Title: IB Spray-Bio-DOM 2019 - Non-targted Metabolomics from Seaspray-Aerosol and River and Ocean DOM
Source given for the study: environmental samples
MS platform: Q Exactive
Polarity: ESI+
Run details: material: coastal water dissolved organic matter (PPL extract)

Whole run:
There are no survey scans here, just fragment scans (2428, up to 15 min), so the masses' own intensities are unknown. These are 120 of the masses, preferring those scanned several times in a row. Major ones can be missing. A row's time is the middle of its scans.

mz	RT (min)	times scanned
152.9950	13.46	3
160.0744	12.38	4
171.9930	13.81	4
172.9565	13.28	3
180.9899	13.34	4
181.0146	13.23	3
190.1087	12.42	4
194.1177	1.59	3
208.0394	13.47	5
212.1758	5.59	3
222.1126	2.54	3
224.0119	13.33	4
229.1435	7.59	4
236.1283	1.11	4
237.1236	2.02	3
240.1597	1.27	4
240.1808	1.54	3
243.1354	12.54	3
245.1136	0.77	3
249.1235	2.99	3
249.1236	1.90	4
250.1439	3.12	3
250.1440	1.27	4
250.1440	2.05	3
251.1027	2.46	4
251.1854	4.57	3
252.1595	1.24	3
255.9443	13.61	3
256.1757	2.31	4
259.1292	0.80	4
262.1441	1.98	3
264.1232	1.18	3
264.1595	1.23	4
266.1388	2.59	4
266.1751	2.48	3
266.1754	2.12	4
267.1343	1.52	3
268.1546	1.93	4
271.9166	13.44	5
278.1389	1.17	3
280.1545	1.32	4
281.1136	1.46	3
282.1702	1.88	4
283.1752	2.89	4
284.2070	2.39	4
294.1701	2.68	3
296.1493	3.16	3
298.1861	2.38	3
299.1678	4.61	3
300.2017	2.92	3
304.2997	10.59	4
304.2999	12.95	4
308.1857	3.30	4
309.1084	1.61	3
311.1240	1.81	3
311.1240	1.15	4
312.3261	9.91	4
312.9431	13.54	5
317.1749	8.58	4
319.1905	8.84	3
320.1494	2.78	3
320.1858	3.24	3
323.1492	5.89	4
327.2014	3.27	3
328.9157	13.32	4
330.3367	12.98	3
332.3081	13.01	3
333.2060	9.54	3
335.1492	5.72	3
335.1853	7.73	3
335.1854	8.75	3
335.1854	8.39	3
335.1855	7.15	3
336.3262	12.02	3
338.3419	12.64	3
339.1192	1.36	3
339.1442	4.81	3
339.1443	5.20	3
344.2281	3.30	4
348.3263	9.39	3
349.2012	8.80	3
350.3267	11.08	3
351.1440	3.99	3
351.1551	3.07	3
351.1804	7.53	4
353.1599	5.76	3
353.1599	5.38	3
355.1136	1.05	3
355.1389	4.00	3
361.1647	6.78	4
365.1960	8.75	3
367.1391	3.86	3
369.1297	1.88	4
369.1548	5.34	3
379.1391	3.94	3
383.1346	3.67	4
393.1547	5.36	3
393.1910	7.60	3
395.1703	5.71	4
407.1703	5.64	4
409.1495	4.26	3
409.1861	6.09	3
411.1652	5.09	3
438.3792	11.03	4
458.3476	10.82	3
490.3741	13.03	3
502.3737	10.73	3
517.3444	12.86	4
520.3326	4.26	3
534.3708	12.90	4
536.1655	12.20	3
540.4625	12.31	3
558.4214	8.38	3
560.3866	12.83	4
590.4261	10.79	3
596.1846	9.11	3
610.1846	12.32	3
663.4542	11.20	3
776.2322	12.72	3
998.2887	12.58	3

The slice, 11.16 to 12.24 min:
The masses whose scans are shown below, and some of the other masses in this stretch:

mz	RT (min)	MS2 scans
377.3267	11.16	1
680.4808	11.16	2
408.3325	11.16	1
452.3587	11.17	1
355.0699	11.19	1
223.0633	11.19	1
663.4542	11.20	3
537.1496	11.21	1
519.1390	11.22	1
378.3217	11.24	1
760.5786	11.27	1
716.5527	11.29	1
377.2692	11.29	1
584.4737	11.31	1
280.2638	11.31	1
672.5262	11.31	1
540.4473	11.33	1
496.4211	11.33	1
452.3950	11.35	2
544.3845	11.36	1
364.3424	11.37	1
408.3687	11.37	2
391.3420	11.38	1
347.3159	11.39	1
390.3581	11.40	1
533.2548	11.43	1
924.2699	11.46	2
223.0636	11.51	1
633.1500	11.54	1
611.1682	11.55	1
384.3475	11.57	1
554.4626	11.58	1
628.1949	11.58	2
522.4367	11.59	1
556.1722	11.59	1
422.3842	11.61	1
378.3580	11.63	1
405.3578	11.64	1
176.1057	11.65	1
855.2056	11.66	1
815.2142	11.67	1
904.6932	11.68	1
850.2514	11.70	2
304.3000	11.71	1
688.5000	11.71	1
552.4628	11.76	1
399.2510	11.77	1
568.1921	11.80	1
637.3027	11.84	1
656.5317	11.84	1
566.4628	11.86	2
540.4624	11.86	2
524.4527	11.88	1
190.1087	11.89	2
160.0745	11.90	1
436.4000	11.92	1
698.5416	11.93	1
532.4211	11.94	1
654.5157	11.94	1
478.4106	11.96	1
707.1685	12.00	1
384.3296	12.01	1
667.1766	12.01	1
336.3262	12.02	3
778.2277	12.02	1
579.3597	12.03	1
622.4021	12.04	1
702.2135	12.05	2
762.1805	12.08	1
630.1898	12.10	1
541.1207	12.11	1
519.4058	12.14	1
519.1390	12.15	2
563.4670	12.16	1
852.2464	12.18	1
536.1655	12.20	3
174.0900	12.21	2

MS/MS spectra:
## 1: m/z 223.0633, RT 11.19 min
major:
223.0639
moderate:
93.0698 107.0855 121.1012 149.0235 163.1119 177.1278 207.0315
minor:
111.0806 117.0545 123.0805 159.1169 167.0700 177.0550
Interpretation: Fragments with one fitting formula: 117.0545 C5H9O3+, 111.0806 C7H11O+, 107.0855 C8H11+, 93.0698 C7H9+.

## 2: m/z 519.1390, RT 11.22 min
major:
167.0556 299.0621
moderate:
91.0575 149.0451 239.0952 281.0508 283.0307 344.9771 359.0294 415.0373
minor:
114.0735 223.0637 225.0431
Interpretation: Reads as siloxane background ion. Confidence 0.95.

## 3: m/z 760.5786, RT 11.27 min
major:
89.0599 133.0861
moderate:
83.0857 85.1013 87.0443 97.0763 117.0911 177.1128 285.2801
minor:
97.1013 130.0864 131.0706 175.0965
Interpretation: Likely formula C38H78O13 ([M+NH4]+, ion C38H82NO13+). Confidence 0.96. Likely class: Organooxygen compounds.
Peak formulas, by exact mass: m/z 177.1128 C8H17O4+ | m/z 133.0861 C6H13O3+ | m/z 117.0911 C6H13O2+ | m/z 97.1013 C7H13+ | m/z 89.0599 C4H9O2+ | m/z 87.0443 C4H7O2+ | m/z 85.1013 C6H13+ | m/z 83.0857 C6H11+

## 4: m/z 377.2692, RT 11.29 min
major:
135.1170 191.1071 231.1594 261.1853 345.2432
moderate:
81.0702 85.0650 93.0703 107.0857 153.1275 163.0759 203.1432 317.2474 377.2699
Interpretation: Ion formula C23H37O4+; adduct and structure open. Confidence 0.99.
Peak formulas, by exact mass: m/z 377.2699 C23H37O4+ (precursor) | m/z 345.2432 C22H33O3+ loss of CH4O | m/z 317.2474 C21H33O2+ loss of C2H4O2 | m/z 261.1853 C17H25O2+ | m/z 231.1594 C12H23O4+ | m/z 203.1432 C14H19O+ | m/z 191.1071 C12H15O2+ | m/z 163.0759 C10H11O2+ | m/z 153.1275 C10H17O+ | m/z 135.1170 C10H15+ | m/z 107.0857 C8H11+ | m/z 93.0703 C7H9+ | m/z 85.0650 C5H9O+ | m/z 81.0702 C6H9+

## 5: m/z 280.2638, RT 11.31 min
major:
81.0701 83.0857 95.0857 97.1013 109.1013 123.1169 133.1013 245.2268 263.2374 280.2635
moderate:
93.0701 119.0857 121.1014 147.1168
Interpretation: Ion formula C18H34NO+; adduct and structure open. Confidence 0.99. Likely class: Fatty Acyls.
Peak formulas, by exact mass: m/z 280.2635 C18H34NO+ (precursor) | m/z 263.2374 C18H31O+ loss of NH3 | m/z 245.2268 C18H29+ loss of H2O + NH3 | m/z 147.1168 C11H15+ | m/z 133.1013 C10H13+ | m/z 123.1169 C9H15+ | m/z 121.1014 C9H13+ | m/z 119.0857 C9H11+ | m/z 109.1013 C8H13+ | m/z 97.1013 C7H13+ | m/z 95.0857 C7H11+ | m/z 93.0701 C7H9+ | m/z 83.0857 C6H11+ | m/z 81.0701 C6H9+

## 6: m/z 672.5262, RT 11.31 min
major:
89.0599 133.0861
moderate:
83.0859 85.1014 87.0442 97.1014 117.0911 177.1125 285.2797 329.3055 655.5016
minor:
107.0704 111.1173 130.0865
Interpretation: Likely formula C34H70O11 ([M+NH4]+, ion C34H74NO11+). Confidence 0.97. Likely class: Organooxygen compounds.
Peak formulas, by exact mass: m/z 655.5016 C34H71O11+ loss of NH3 | m/z 329.3055 C20H41O3+ | m/z 285.2797 C18H37O2+ | m/z 177.1125 C8H17O4+ | m/z 133.0861 C6H13O3+ | m/z 117.0911 C6H13O2+ | m/z 111.1173 C8H15+ | m/z 97.1014 C7H13+ | m/z 89.0599 C4H9O2+ | m/z 87.0442 C4H7O2+ | m/z 85.1014 C6H13+ | m/z 83.0859 C6H11+
Possible structures for C34H70O11 [M+NH4]+ (probability): CCCCCCCCCCCCCCOCCOCCOCCOCCOCCOCCOCCOCCOCCOCCO 50% | none of these 50%

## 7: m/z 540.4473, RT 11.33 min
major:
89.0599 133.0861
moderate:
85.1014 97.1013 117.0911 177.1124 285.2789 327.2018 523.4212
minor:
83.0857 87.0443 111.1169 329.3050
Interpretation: Likely formula C28H58O8 ([M+NH4]+, ion C28H62NO8+). Confidence 0.99.
Peak formulas, by exact mass: m/z 523.4212 C28H59O8+ loss of NH3 | m/z 327.2018 C14H31O8+ | m/z 285.2789 C18H37O2+ | m/z 117.0911 C6H13O2+ | m/z 97.1013 C7H13+ | m/z 87.0443 C4H7O2+ | m/z 85.1014 C6H13+ | m/z 83.0857 C6H11+
Possible structures for C28H58O8 [M+NH4]+ (probability): CCCCCCCCCCCCCCOCCOCCOCCOCCOCCOCCOCCO 50% | none of these 50%

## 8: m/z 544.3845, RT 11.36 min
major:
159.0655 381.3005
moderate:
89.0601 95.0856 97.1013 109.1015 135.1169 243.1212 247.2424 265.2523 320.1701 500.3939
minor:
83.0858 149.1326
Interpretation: Ion formula C29H54NO8+; adduct and structure open. Confidence 0.99.
Peak formulas, by exact mass: m/z 500.3939 C28H54NO6+ loss of CO2 | m/z 381.3005 C23H41O4+ | m/z 320.1701 C14H26NO7+ | m/z 265.2523 C18H33O+ | m/z 247.2424 C18H31+ | m/z 159.0655 C7H11O4+ | m/z 149.1326 C11H17+ | m/z 135.1169 C10H15+ | m/z 109.1015 C8H13+ | m/z 97.1013 C7H13+ | m/z 95.0856 C7H11+ | m/z 83.0858 C6H11+

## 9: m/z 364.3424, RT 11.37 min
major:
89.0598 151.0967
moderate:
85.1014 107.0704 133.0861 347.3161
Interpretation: [M+NH4]+ of C20H42O4; a weak lead is 2-[2-(2-tetradecoxyethoxy)ethoxy]ethanol, CCCCCCCCCCCCCCOCCOCCOCCO or something close to it. Confidence 0.53. Likely class: Organooxygen compounds.
Peak formulas, by exact mass: m/z 347.3161 C20H43O4+ loss of NH3 | m/z 151.0967 C6H15O4+ | m/z 107.0704 C4H11O3+ | m/z 85.1014 C6H13+
Possible structures for C20H42O4 [M+NH4]+ (probability): 2-[2-(2-tetradecoxyethoxy)ethoxy]ethanol, CCCCCCCCCCCCCCOCCOCCOCCO 45% | none of these 55%

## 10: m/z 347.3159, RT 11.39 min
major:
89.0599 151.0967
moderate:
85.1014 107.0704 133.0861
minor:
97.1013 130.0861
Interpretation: Elutes with scan 9, and together they fit one molecule, C20H42O4, as [M+NH4]+ there and [M+H]+ here. That would make the ion C20H43O4+.
Peak formulas, by exact mass: m/z 151.0967 C6H15O4+ | m/z 107.0704 C4H11O3+ | m/z 85.1014 C6H13+

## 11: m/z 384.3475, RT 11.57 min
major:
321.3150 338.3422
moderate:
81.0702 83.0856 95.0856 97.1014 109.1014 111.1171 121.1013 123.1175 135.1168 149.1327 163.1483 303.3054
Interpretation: Likely formula C23H45NO3 ([M+H]+, ion C23H46NO3+). Confidence 0.97.
Peak formulas, by exact mass: m/z 338.3422 C22H44NO+ loss of CH2O2 | m/z 321.3150 C22H41O+ loss of CH5NO2 | m/z 303.3054 C22H39+ | m/z 163.1483 C12H19+ | m/z 149.1327 C11H17+ | m/z 135.1168 C10H15+ | m/z 123.1175 C9H15+ | m/z 121.1013 C9H13+ | m/z 111.1171 C8H15+ | m/z 109.1014 C8H13+ | m/z 97.1014 C7H13+ | m/z 95.0856 C7H11+ | m/z 83.0856 C6H11+ | m/z 81.0702 C6H9+
Possible structures for C23H45NO3 [M+H]+ (probability): 23-amino-23-oxotricosanoic acid, NC(=O)CCCCCCCCCCCCCCCCCCCCCC(=O)O 14% | none of these 86%

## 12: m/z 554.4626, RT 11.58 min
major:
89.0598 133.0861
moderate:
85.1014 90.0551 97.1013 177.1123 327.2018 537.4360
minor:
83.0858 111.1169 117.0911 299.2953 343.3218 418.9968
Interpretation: Ion formula C29H64NO8+; adduct and structure open. Confidence 1.00. Likely class: Organooxygen compounds.
Peak formulas, by exact mass: m/z 537.4360 C29H61O8+ loss of NH3 | m/z 327.2018 C14H31O8+ | m/z 299.2953 C19H39O2+ | m/z 117.0911 C6H13O2+ | m/z 97.1013 C7H13+ | m/z 85.1014 C6H13+ | m/z 83.0858 C6H11+

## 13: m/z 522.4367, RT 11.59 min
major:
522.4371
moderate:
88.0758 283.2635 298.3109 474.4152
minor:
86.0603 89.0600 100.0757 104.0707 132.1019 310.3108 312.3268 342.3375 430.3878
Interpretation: Best ion formula, uncertain: C28H60NO7+. Confidence 0.57.
Peak formulas, by exact mass: m/z 522.4371 C28H60NO7+ (precursor) | m/z 474.4152 C27H56NO5+ loss of CH4O2 | m/z 430.3878 C25H52NO4+ loss of C3H8O3 | m/z 342.3375 C21H44NO2+ | m/z 312.3268 C20H42NO+ | m/z 298.3109 C19H40NO+ | m/z 283.2635 C18H35O2+ | m/z 132.1019 C6H14NO2+ | m/z 104.0707 C4H10NO2+ | m/z 100.0757 C5H10NO+ | m/z 88.0758 C4H10NO+ | m/z 86.0603 C4H8NO+

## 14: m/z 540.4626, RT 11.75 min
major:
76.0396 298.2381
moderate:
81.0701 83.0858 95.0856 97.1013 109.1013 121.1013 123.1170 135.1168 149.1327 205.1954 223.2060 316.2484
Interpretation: Ion formula C32H62NO5+; adduct and structure open. Confidence 1.00. Likely class: Carboxylic acids and derivatives.
Peak formulas, by exact mass: m/z 316.2484 C17H34NO4+ | m/z 298.2381 C17H32NO3+ | m/z 223.2060 C15H27O+ | m/z 205.1954 C15H25+ | m/z 149.1327 C11H17+ | m/z 135.1168 C10H15+ | m/z 123.1170 C9H15+ | m/z 121.1013 C9H13+ | m/z 109.1013 C8H13+ | m/z 97.1013 C7H13+ | m/z 95.0856 C7H11+ | m/z 83.0858 C6H11+ | m/z 81.0701 C6H9+ | m/z 76.0396 C2H6NO2+

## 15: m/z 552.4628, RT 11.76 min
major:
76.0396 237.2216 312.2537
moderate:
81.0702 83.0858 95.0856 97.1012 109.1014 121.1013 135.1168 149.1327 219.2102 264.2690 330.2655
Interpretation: Ion formula C33H62NO5+; adduct and structure open. Confidence 0.99. Likely class: Carboxylic acids and derivatives.
Peak formulas, by exact mass: m/z 312.2537 C18H34NO3+ | m/z 264.2690 C18H34N+ | m/z 237.2216 C16H29O+ | m/z 219.2102 C16H27+ | m/z 149.1327 C11H17+ | m/z 135.1168 C10H15+ | m/z 121.1013 C9H13+ | m/z 109.1014 C8H13+ | m/z 97.1012 C7H13+ | m/z 95.0856 C7H11+ | m/z 83.0858 C6H11+ | m/z 81.0702 C6H9+ | m/z 76.0396 C2H6NO2+

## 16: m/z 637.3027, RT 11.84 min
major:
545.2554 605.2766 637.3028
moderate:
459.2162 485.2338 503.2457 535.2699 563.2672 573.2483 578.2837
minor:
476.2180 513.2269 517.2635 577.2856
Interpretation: Likely formula C37H40N4O6 ([M+H]+, ion C37H41N4O6+). Confidence 0.99. Likely class: Tetrapyrroles and derivatives.
Peak formulas, by exact mass: m/z 637.3028 C37H41N4O6+ (precursor) | m/z 605.2766 C36H37N4O5+ loss of CH4O | m/z 573.2483 C35H33N4O4+ | m/z 545.2554 C34H33N4O3+ loss of C3H8O3 | m/z 535.2699 C33H35N4O3+ | m/z 476.2180 C27H30N3O5+ | m/z 459.2162 C29H31O5+
Possible structures for C37H40N4O6 [M+H]+ (probability): C=Cc1c(C)c2cc3nc(c(CC(=O)OC)c4nc(cc5[nH]c(cc1[nH]2)c(C)c5CC)C(C)=C4C(=O)OC)C(=CCC(=O)OC)C3C 26% | C=Cc1c(C)c2cc3nc(c(CCC(=O)OC)c4nc(cc5[nH]c(cc1[nH]2)c(C)c5CC)C(C)=C4C(=O)OC)C(CCC(=O)O)=C3C 3% | none of these 71%

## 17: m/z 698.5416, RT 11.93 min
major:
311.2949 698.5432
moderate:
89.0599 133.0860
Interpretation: Likely formula C36H72O11 ([M+NH4]+, ion C36H76NO11+). Confidence 0.97. Likely class: Fatty Acyls.
Peak formulas, by exact mass: m/z 698.5432 C36H76NO11+ (precursor) | m/z 311.2949 C20H39O2+ | m/z 133.0860 C6H13O3+ | m/z 89.0599 C4H9O2+
Possible structures for C36H72O11 [M+NH4]+ (probability): CCCCCCCCCCCCCCCCCC(=O)OCCOCCOCCOCCOCCOCCOCCOCCOCCO 49% | none of these 51%

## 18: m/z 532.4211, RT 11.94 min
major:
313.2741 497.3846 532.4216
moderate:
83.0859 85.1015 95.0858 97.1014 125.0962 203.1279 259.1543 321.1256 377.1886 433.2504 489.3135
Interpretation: Best ion formula, uncertain: C29H58NO7+.
Peak formulas, by exact mass: m/z 532.4216 C29H58NO7+ (precursor) | m/z 497.3846 C29H53O6+ loss of H2O + NH3 | m/z 313.2741 C19H37O3+ | m/z 259.1543 C13H23O5+ | m/z 203.1279 C10H19O4+ | m/z 125.0962 C8H13O+ | m/z 97.1014 C7H13+ | m/z 95.0858 C7H11+ | m/z 85.1015 C6H13+ | m/z 83.0859 C6H11+

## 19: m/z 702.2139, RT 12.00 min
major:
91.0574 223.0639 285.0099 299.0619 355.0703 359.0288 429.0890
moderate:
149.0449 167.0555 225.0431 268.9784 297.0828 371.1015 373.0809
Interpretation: Reads as siloxane background ion. Confidence 0.95.

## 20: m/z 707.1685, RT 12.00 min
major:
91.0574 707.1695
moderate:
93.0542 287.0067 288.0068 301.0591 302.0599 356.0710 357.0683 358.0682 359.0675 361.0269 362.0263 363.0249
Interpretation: Fragments with one fitting formula: 93.0542 C3H9O3+. Tentative formulas, best first: C30H35N4O12S2+ 0.13.

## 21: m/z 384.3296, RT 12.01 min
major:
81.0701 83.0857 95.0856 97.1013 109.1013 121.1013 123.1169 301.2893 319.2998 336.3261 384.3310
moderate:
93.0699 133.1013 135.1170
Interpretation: Likely formula C23H45NOS ([M+H]+, ion C23H46NOS+). Confidence 0.85.
Peak formulas, by exact mass: m/z 384.3310 C23H46NOS+ (precursor) | m/z 336.3261 C22H42NO+ loss of CH4S | m/z 319.2998 C22H39O+ | m/z 301.2893 C22H37+ | m/z 135.1170 C10H15+ | m/z 133.1013 C10H13+ | m/z 123.1169 C9H15+ | m/z 121.1013 C9H13+ | m/z 109.1013 C8H13+ | m/z 97.1013 C7H13+ | m/z 95.0856 C7H11+ | m/z 93.0699 C7H9+ | m/z 83.0857 C6H11+ | m/z 81.0701 C6H9+

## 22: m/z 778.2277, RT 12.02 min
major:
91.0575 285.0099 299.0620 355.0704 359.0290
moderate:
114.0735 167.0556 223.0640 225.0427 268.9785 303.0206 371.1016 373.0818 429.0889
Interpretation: Reads as siloxane background ion. Confidence 0.95.

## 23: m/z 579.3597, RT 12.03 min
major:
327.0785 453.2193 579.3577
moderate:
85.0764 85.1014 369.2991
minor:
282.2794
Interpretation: Likely formula C36H51O4P ([M+H]+, ion C36H52O4P+). Confidence 0.94.
Peak formulas, by exact mass: m/z 579.3577 C36H52O4P+ (precursor) | m/z 453.2193 C27H34O4P+ | m/z 327.0785 C18H16O4P+ | m/z 85.1014 C6H13+
Possible structures for C36H51O4P [M+H]+ (probability): bis(4-nonylphenyl) phenyl phosphate, CCCCCCCCCc1ccc(OP(=O)(Oc2ccccc2)Oc2ccc(CCCCCCCCC)cc2)cc1 5% | bis(2-nonylphenyl) phenyl phosphate, CCCCCCCCCc1ccccc1OP(=O)(Oc1ccccc1)Oc1ccccc1CCCCCCCCC 5% | none of these 90%

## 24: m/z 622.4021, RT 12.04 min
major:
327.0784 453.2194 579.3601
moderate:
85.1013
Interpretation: Fragments with one fitting formula: 85.1013 C6H13+. Tentative formulas, best first: C38H57NO4P+ 0.20.

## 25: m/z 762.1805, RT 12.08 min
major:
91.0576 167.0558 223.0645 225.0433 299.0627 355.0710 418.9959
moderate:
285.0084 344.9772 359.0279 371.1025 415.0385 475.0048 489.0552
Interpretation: Reads as siloxane background ion. Confidence 0.95.

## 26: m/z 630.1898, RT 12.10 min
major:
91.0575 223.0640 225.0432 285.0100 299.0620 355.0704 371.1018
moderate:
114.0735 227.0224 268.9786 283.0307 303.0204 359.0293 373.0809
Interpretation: Reads as siloxane background ion. Confidence 0.95.

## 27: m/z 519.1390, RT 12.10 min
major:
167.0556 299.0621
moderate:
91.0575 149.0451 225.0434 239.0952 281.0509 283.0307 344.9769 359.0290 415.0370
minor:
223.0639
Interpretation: Reads as siloxane background ion. Confidence 0.95.

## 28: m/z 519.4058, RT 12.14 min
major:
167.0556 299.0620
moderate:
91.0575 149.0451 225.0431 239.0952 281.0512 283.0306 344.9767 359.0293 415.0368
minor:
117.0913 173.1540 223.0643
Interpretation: Reads as siloxane background ion. Confidence 0.95.

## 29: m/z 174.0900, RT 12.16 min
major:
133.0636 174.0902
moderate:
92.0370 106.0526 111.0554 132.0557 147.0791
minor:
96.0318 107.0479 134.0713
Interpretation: Fragments with one fitting formula: 134.0713 C7H8N3+, 132.0557 C7H6N3+.

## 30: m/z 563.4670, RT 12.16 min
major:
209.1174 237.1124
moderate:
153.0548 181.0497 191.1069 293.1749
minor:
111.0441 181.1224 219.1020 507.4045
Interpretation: Ion formula C35H63O5+; adduct and structure open. Confidence 0.98.
Peak formulas, by exact mass: m/z 293.1749 C17H25O4+ | m/z 237.1124 C13H17O4+ | m/z 209.1174 C12H17O3+ | m/z 191.1069 C12H15O2+ | m/z 181.0497 C9H9O4+ | m/z 153.0548 C8H9O3+ | m/z 111.0441 C6H7O2+

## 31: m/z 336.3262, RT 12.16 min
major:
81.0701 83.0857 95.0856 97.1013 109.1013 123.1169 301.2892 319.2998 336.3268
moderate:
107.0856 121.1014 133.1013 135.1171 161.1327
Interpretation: Likely formula C22H41NO ([M+H]+, ion C22H42NO+). Confidence 0.95.
Peak formulas, by exact mass: m/z 336.3268 C22H42NO+ (precursor) | m/z 319.2998 C22H39O+ loss of NH3 | m/z 301.2892 C22H37+ loss of H2O + NH3 | m/z 161.1327 C12H17+ | m/z 135.1171 C10H15+ | m/z 133.1013 C10H13+ | m/z 123.1169 C9H15+ | m/z 121.1014 C9H13+ | m/z 109.1013 C8H13+ | m/z 107.0856 C8H11+ | m/z 97.1013 C7H13+ | m/z 95.0856 C7H11+ | m/z 83.0857 C6H11+ | m/z 81.0701 C6H9+

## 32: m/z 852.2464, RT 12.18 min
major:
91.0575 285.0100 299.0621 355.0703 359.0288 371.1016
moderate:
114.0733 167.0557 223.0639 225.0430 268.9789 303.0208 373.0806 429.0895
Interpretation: Reads as siloxane background ion. Confidence 0.95.

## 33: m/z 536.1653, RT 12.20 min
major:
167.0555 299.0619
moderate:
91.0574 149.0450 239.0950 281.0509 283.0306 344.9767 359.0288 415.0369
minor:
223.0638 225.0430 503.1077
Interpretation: Reads as siloxane background ion. Confidence 0.95.

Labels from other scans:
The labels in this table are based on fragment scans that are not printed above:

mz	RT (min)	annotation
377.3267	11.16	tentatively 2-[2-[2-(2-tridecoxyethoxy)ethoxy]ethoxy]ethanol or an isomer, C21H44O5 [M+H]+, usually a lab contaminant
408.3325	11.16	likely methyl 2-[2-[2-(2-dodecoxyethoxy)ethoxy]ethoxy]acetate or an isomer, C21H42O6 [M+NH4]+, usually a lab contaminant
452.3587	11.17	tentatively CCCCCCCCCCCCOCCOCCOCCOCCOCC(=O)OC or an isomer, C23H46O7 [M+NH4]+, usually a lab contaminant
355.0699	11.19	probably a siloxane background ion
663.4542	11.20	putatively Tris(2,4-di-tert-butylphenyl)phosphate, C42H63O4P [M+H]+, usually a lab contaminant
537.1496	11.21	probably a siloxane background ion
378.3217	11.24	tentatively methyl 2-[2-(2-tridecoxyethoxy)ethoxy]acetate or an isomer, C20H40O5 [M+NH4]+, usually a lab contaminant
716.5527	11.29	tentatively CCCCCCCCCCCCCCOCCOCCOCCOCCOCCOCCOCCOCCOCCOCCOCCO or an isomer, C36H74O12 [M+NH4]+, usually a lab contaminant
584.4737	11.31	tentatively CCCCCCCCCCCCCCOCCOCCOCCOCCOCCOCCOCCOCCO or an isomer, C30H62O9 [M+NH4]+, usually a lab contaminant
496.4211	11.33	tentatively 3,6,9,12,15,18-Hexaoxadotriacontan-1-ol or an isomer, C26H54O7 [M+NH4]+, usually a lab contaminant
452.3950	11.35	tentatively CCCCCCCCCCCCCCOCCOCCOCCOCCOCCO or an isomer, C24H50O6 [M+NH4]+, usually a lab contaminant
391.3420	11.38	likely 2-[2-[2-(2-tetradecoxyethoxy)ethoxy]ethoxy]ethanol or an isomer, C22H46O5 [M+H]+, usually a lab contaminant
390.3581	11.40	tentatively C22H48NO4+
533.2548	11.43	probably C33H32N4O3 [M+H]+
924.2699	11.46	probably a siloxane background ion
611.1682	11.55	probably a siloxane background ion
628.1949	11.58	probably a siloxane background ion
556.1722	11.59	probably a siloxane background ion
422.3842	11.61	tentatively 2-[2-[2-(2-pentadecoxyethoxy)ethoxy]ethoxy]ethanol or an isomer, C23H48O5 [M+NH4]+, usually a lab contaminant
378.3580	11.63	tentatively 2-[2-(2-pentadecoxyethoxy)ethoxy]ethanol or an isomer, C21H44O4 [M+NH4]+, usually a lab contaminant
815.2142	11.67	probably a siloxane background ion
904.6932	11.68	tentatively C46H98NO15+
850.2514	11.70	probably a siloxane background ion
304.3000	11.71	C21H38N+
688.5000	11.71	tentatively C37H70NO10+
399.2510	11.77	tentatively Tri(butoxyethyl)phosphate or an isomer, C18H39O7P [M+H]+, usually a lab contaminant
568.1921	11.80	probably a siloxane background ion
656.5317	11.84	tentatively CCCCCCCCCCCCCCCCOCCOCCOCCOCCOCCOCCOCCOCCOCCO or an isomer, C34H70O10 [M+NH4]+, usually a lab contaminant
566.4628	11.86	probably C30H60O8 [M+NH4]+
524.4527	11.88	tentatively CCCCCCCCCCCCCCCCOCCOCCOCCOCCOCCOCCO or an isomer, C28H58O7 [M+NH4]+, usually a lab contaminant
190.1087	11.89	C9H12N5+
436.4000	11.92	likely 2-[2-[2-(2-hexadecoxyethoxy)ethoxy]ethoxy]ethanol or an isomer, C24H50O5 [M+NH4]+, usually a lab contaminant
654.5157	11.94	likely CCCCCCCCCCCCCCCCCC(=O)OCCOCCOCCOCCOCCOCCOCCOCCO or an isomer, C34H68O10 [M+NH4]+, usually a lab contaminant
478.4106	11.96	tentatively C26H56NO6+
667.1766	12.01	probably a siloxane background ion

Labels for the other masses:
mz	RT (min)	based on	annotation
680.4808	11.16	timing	probably [M+NH4]+ of the molecule that gives 663.4542 (putatively Tris(2,4-di-tert-butylphenyl)phosphate), usually a lab contaminant
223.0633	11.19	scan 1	unlabelled
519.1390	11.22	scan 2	probably a siloxane background ion
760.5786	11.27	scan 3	probably C38H78O13 [M+NH4]+, in a PEG-type series, so probably a contaminant
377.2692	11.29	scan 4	C23H37O4+
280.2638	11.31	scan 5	C18H34NO+
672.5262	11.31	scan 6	probably C34H70O11 [M+NH4]+, in a PEG-type series, so probably a contaminant
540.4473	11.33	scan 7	probably C28H58O8 [M+NH4]+, in a PEG-type series, so probably a contaminant
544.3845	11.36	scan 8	C29H54NO8+
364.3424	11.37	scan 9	tentatively 2-[2-(2-tetradecoxyethoxy)ethoxy]ethanol or an isomer, C20H42O4 [M+NH4]+, usually a lab contaminant
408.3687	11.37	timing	probably [M+NH4]+ of the molecule that gives 391.3420 (C22H46O5), usually a lab contaminant
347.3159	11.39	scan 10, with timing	probably [M+H]+ of the molecule that gives 364.3424 (tentatively 2-[2-(2-tetradecoxyethoxy)ethoxy]ethanol or an isomer), usually a lab contaminant
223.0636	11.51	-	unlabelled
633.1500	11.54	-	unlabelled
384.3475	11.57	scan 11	probably C23H45NO3 [M+H]+
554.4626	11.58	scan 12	C29H64NO8+, in a PEG-type series, so probably a contaminant
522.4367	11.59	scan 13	tentatively C28H60NO7+
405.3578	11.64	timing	probably [M+H]+ of the molecule that gives 422.3842 (C23H48O5), usually a lab contaminant
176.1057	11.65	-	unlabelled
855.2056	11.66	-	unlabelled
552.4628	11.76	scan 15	C33H62NO5+
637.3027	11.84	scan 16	probably C37H40N4O6 [M+H]+
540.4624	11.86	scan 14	C32H62NO5+
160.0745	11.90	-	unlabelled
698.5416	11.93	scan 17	probably C36H72O11 [M+NH4]+
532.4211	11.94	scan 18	tentatively C29H58NO7+
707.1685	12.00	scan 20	unlabelled
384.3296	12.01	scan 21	probably C23H45NOS [M+H]+
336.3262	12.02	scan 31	probably C22H41NO [M+H]+
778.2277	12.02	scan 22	probably a siloxane background ion
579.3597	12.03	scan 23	probably C36H51O4P [M+H]+
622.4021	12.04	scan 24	unlabelled
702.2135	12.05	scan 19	probably a siloxane background ion
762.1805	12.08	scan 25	probably a siloxane background ion
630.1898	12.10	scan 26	probably a siloxane background ion
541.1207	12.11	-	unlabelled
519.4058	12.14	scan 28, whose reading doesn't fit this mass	unlabelled
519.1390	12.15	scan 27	probably a siloxane background ion
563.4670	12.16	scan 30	C35H63O5+
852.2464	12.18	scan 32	probably a siloxane background ion
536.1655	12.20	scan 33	probably a siloxane background ion
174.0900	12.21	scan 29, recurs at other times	unlabelled (perhaps background, or a peak's tail)

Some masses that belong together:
- At 11.20 min, 2 masses probably come from one molecule, putatively Tris(2,4-di-tert-butylphenyl)phosphate (C42H63O4P), usually a lab contaminant: 663.4542 [M+H]+ and 680.4808 [M+NH4]+.
- At 11.37 min, 2 masses probably come from one molecule, tentatively 2-[2-(2-tetradecoxyethoxy)ethoxy]ethanol or an isomer (C20H42O4), usually a lab contaminant: 364.3424 [M+NH4]+ and 347.3159 [M+H]+.
- At 11.38 min, 2 masses probably come from one molecule, likely 2-[2-[2-(2-tetradecoxyethoxy)ethoxy]ethoxy]ethanol or an isomer (C22H46O5), usually a lab contaminant: 391.3420 [M+H]+ and 408.3687 [M+NH4]+.
- At 11.61 min, 2 masses probably come from one molecule, tentatively 2-[2-[2-(2-pentadecoxyethoxy)ethoxy]ethoxy]ethanol or an isomer (C23H48O5), usually a lab contaminant: 422.3842 [M+NH4]+ and 405.3578 [M+H]+.